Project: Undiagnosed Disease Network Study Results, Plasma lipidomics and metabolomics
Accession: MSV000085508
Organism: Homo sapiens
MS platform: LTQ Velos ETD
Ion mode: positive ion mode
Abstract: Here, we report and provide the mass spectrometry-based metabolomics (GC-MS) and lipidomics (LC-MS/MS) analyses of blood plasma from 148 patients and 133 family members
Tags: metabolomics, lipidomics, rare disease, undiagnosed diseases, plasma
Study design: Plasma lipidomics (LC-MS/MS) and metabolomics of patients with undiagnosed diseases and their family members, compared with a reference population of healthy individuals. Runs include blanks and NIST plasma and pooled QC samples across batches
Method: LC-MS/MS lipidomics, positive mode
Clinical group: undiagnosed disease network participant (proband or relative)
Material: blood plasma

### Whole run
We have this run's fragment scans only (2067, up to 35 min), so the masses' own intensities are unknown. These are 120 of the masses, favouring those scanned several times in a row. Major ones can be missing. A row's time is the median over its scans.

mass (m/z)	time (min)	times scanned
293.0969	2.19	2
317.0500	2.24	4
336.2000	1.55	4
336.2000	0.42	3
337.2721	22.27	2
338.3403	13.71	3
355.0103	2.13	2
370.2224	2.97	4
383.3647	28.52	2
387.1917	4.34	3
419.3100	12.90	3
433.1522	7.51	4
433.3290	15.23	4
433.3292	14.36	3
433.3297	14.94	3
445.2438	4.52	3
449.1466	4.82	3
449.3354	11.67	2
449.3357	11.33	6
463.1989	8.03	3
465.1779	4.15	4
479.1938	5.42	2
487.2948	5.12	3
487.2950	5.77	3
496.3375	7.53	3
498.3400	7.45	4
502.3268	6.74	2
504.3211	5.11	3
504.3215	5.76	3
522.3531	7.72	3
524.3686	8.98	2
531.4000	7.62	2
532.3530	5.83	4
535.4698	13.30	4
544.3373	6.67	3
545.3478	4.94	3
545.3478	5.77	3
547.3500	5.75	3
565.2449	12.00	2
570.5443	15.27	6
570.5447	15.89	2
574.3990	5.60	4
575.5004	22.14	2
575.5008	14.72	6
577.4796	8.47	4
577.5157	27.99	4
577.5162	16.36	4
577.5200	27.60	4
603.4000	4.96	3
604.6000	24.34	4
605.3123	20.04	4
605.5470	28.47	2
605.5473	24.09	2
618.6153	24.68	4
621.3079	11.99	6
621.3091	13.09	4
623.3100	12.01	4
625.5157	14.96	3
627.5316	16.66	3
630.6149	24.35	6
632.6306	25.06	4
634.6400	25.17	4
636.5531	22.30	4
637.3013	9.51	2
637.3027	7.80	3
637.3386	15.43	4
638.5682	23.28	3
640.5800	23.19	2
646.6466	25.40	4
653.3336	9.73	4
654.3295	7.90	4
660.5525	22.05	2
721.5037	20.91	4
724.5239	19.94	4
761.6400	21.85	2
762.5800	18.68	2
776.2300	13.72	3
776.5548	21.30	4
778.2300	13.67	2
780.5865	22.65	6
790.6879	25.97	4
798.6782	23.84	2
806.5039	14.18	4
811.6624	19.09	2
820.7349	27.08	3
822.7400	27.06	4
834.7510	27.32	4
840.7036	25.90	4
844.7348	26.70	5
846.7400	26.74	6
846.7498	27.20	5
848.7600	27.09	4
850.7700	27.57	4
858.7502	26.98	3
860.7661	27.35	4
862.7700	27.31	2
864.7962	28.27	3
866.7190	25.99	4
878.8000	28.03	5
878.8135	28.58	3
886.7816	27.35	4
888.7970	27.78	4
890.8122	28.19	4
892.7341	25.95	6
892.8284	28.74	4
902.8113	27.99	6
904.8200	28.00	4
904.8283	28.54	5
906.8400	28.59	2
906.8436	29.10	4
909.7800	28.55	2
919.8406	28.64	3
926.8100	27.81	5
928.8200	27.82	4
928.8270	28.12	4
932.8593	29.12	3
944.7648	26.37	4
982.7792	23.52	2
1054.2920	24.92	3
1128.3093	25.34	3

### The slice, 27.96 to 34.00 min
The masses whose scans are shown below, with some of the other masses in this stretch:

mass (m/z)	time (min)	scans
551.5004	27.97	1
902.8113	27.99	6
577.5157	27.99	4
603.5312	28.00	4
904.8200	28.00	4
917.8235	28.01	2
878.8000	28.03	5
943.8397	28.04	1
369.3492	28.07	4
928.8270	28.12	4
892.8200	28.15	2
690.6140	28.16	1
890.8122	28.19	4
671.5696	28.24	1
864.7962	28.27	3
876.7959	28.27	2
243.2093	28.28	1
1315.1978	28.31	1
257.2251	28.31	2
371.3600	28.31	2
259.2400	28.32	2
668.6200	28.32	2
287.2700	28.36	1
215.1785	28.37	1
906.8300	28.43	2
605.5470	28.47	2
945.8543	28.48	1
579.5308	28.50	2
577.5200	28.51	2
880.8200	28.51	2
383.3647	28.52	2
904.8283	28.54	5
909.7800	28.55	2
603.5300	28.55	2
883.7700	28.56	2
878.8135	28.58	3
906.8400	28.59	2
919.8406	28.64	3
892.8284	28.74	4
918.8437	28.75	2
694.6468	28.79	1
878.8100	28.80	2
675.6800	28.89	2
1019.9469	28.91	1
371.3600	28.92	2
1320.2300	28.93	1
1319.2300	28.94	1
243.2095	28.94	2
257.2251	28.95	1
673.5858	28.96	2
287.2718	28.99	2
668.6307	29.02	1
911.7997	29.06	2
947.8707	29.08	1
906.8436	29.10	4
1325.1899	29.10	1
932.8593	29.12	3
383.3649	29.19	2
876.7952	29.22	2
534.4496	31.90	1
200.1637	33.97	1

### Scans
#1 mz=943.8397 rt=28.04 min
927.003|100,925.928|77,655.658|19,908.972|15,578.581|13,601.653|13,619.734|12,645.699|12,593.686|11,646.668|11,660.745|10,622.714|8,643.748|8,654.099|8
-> The ion is C59H111N2O6+. This ion alone may not settle the call.

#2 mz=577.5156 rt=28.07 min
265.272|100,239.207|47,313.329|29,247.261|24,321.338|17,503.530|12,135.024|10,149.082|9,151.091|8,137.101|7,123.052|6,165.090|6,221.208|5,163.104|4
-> The ion is C37H69O4+. This scan alone may not settle the call.

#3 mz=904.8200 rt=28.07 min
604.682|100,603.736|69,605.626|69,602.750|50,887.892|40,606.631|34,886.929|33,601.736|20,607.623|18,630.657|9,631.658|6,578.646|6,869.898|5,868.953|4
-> Best ion formula, uncertain: C57H108NO6+. What was isolated is the M+2 isotope of that ion.

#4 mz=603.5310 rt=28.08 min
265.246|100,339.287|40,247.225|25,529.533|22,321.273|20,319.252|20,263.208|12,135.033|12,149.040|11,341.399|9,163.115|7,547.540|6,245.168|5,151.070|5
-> Best ion formula, uncertain: C39H71O4+.

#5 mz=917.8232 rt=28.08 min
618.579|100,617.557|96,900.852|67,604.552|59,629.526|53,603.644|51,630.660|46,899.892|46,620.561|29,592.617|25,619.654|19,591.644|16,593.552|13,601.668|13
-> Best ion formula, uncertain: C57H109N2O6+. This scan alone may not settle the call.

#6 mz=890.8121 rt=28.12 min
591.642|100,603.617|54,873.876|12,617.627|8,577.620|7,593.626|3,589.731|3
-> Likely formula C56H104O6 ([M+NH4]+, ion C56H108NO6+). (p = 0.93). Class: Glycerolipids. This scan alone may not settle the call.
Peak assignments:
  591.642: C41H83O+

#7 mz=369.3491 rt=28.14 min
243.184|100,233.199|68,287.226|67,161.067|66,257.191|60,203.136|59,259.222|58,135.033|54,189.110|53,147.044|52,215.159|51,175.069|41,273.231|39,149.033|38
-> The ion is C27H45+. This scan alone may not settle the call. Some main peaks are unassigned, so the spectrum may be mixed.

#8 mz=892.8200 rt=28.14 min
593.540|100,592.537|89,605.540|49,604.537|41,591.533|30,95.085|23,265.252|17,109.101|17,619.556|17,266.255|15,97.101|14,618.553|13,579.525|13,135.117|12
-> Best ion formula, uncertain: C56H108NO6+. What was isolated is the M+2 isotope of that ion.

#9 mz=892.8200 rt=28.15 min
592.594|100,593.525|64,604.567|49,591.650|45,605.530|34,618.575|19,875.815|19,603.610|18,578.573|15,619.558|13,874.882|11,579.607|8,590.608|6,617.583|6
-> Best ion formula, uncertain: C56H108NO6+. What was isolated is the M+2 isotope of that ion.

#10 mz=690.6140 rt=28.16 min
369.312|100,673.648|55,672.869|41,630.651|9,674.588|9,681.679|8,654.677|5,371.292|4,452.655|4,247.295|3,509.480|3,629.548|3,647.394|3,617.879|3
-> Best ion formula, uncertain: C47H80NO2+. This scan alone may not settle the call.

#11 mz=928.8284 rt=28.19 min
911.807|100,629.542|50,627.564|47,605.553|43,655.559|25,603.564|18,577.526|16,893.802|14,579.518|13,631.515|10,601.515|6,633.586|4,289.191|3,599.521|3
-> Best ion formula, uncertain: C59H110NO6+. This scan alone may not settle the call.

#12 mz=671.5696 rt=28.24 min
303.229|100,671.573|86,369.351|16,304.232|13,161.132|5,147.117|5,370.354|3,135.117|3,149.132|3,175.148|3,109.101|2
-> Tentatively the lipid CE 18:2 (C45H76O2, [M+Na]+). (p = 0.57).
Peak assignments:
  671.573: precursor
  369.351: C27H45+
  303.229: C18H32NaO2+
  161.132: C12H17+
  147.117: C11H15+

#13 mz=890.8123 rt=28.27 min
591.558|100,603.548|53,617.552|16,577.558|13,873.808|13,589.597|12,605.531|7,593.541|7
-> Best ion formula, uncertain: C56H108NO6+.

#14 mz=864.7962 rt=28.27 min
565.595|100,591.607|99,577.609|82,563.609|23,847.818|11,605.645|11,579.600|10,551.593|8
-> The ion is C54H106NO6+. This scan alone may not settle the call.

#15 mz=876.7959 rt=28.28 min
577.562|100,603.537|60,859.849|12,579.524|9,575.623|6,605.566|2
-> The ion is C55H106NO6+. This scan alone may not settle the call.

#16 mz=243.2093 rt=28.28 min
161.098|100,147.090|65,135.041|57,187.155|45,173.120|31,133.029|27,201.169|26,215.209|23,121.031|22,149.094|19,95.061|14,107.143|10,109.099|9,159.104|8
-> The ion is C18H27+. This scan alone may not settle the call. Some main peaks are unassigned, so the spectrum may be mixed.

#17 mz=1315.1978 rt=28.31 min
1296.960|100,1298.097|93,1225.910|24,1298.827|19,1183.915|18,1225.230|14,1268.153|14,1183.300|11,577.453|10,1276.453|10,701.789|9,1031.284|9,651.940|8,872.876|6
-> Best ion formula, uncertain: C90H156NO4+. This ion alone may not settle the call. Some main peaks are unassigned, so the spectrum may be mixed.

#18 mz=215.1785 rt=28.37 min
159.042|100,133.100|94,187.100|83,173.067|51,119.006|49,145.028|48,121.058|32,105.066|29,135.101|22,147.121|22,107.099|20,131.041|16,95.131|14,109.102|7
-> Best ion formula, uncertain: C16H23+. The call may need more than this one scan. Some main peaks are unassigned, so the spectrum may be mixed.

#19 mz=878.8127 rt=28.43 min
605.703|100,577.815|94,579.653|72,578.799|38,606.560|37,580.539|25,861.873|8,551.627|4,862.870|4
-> Best ion formula, uncertain: C55H108NO6+.

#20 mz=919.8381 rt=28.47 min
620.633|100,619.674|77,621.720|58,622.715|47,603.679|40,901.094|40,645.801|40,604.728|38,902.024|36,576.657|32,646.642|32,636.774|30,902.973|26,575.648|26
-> Best ion formula, uncertain: C57H111N2O6+. This ion alone may not settle the call.

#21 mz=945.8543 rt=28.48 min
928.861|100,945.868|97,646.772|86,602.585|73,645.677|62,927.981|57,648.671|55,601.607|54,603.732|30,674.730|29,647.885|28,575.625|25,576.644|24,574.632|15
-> Best ion formula, uncertain: C59H113N2O6+. This ion alone may not settle the call.

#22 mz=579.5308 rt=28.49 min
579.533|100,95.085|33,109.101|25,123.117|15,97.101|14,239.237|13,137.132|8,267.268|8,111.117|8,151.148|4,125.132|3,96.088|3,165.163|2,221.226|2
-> Best ion formula, uncertain: C37H71O4+.
Peak assignments:
  579.533: precursor
  267.268: C18H35O+
  239.237: C16H31O+
  221.226: C16H29+
  165.163: C12H21+
  151.148: C11H19+
  137.132: C10H17+
  125.132: C9H17+
  123.117: C9H15+
  111.117: C8H15+
  109.101: C8H13+
  97.101: C7H13+
  95.085: C7H11+

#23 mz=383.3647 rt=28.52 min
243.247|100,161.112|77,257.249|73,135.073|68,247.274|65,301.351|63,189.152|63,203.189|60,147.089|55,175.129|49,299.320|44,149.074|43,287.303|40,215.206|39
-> The ion is C28H47+. This scan alone may not settle the call. Some main peaks are unassigned, so the spectrum may be mixed.

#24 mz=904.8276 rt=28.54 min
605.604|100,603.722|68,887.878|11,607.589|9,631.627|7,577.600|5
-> The ion is C57H110NO6+. This scan alone may not settle the call.

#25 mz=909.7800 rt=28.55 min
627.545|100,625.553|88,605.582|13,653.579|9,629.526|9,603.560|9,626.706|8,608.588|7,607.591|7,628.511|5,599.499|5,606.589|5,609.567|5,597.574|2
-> The ion is C57H106NaO6+. (p = 0.94). Class: Glycerolipids. This scan alone may not settle the call.
Peak assignments:
  605.582: C38H78NaO3+
  599.499: C37H68NaO4+

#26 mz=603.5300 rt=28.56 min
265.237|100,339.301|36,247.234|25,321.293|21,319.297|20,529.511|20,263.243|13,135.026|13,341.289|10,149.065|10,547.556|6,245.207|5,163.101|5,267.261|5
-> The ion is C39H71O4+. This scan alone may not settle the call. Some main peaks are unassigned, so the spectrum may be mixed.

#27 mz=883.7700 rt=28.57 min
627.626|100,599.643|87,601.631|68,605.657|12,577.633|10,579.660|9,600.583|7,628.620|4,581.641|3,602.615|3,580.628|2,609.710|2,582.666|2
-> Likely formula C55H104O6 ([M+Na]+, ion C55H104NaO6+). (p = 0.92). Class: Glycerolipids. This scan alone may not settle the call.
Peak assignments:
  627.626: C40H83O4+
  605.657: C42H85O+

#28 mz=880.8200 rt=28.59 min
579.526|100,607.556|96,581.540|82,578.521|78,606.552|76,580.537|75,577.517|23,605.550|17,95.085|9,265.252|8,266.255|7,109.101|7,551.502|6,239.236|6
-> The ion is C55H108NO6+. What was isolated is the M+2 isotope of that ion.

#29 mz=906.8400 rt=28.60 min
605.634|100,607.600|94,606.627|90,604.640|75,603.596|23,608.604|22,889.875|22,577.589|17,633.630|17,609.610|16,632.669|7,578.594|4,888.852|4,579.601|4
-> Best ion formula, uncertain: C57H112NO6+. This scan alone may not settle the call.

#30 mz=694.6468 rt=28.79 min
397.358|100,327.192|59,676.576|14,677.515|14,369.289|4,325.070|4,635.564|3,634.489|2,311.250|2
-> Best ion formula, uncertain: C47H84NO2+. This scan alone may not settle the call. Some main peaks are unassigned, so the spectrum may be mixed.

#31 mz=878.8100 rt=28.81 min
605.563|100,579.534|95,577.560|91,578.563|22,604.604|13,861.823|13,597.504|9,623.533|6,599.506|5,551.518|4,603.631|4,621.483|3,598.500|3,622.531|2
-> Best ion formula, uncertain: C55H108NO6+. This scan alone may not settle the call.

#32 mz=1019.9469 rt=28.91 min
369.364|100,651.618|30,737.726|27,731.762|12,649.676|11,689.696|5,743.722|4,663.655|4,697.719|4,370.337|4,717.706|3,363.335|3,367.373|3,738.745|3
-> Best ion formula, uncertain: C72H123O2+. This scan alone may not settle the call. Some main peaks are unassigned, so the spectrum may be mixed.

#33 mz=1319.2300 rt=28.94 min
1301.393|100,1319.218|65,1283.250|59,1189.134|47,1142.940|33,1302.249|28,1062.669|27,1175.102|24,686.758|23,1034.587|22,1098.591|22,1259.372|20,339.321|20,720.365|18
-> Best ion formula, uncertain: C90H160NO4+. This ion alone may not settle the call. Some main peaks are unassigned, so the spectrum may be mixed.

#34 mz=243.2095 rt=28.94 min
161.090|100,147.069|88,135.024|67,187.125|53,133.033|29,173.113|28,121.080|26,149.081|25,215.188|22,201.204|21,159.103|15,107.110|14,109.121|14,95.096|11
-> The ion is C18H27+. This scan alone may not settle the call. Some main peaks are unassigned, so the spectrum may be mixed.

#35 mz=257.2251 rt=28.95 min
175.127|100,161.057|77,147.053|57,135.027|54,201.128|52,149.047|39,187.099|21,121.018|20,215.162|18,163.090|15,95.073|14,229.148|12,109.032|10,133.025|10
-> The ion is C19H29+. This scan alone may not settle the call. Some main peaks are unassigned, so the spectrum may be mixed.

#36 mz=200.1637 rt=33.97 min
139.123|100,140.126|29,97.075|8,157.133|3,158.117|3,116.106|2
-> Best ion formula, uncertain: C11H22NO2+. The call may need more than this one scan.

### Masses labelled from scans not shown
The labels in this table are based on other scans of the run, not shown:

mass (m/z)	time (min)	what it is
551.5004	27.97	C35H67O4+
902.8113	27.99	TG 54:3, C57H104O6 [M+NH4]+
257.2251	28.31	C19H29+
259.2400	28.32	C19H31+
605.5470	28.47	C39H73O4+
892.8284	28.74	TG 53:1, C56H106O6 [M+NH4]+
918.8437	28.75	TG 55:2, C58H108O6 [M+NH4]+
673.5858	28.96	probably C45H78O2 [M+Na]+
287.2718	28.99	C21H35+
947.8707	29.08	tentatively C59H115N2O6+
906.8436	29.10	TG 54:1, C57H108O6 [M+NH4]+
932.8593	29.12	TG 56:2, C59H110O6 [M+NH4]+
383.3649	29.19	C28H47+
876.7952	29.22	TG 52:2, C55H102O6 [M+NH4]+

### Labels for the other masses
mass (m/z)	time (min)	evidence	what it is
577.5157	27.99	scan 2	probably C37H69O4+
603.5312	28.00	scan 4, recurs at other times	tentatively C39H71O4+ (perhaps background, or a peak's tail)
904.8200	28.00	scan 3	perhaps an isotope peak of C57H108NO6+
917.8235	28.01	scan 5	tentatively C57H109N2O6+
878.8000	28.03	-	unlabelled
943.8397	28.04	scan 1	probably C59H111N2O6+
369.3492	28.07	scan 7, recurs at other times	probably C27H45+ (the spectrum may be mixed) (perhaps background, or a peak's tail)
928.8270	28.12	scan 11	tentatively C59H110NO6+
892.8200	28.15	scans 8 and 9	perhaps an isotope peak of C56H108NO6+
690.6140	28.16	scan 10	tentatively C47H80NO2+
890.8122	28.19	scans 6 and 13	probably C56H104O6 [M+NH4]+
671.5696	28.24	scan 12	tentatively CE 18:2, C45H76O2 [M+Na]+
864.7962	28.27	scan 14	probably C54H106NO6+
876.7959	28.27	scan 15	probably C55H106NO6+
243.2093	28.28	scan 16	probably C18H27+ (the spectrum may be mixed)
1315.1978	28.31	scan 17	tentatively C90H156NO4+ (the spectrum may be mixed)
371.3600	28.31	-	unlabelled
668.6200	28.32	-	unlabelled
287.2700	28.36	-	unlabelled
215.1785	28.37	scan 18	tentatively C16H23+ (the spectrum may be mixed)
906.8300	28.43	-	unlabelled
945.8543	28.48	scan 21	tentatively C59H113N2O6+
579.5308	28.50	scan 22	tentatively C37H71O4+
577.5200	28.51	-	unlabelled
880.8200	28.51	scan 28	perhaps an isotope peak of C55H108NO6+
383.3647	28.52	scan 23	probably C28H47+ (the spectrum may be mixed)
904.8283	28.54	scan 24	probably C57H110NO6+
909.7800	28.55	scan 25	probably C57H106NaO6+
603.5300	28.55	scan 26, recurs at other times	probably C39H71O4+ (the spectrum may be mixed) (perhaps background, or a peak's tail)
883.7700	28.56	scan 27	probably C55H104O6 [M+Na]+
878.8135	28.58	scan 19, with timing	probably [M+NH4]+ of the molecule that gives 883.7700 (C55H104O6)
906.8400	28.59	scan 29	tentatively C57H112NO6+
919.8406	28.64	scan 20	tentatively C57H111N2O6+
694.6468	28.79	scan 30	tentatively C47H84NO2+ (the spectrum may be mixed)
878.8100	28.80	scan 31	tentatively C55H108NO6+
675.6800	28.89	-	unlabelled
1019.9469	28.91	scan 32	tentatively C72H123O2+ (the spectrum may be mixed)
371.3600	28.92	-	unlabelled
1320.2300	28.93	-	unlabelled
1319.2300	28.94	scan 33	tentatively C90H160NO4+ (the spectrum may be mixed)
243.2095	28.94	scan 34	probably C18H27+ (the spectrum may be mixed)
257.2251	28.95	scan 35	probably C19H29+ (the spectrum may be mixed)
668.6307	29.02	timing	probably [M+NH4]+ of the molecule that gives 673.5858 (C45H78O2)
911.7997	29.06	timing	probably [M+Na]+ of the molecule that gives 906.8436 (TG 54:1)
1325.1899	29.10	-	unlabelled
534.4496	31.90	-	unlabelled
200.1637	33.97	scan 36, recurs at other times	tentatively C11H22NO2+ (perhaps background, or a peak's tail)

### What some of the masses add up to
- At 28.56 min, 2 masses probably come from one molecule, C55H104O6: 883.7700 [M+Na]+ and 878.8135 [M+NH4]+.
- At 28.96 min, 2 masses probably come from one molecule, C45H78O2: 673.5858 [M+Na]+ and 668.6307 [M+NH4]+.
- At 29.10 min, 2 masses probably come from one molecule, TG 54:1 (C57H108O6): 906.8436 [M+NH4]+ and 911.7997 [M+Na]+.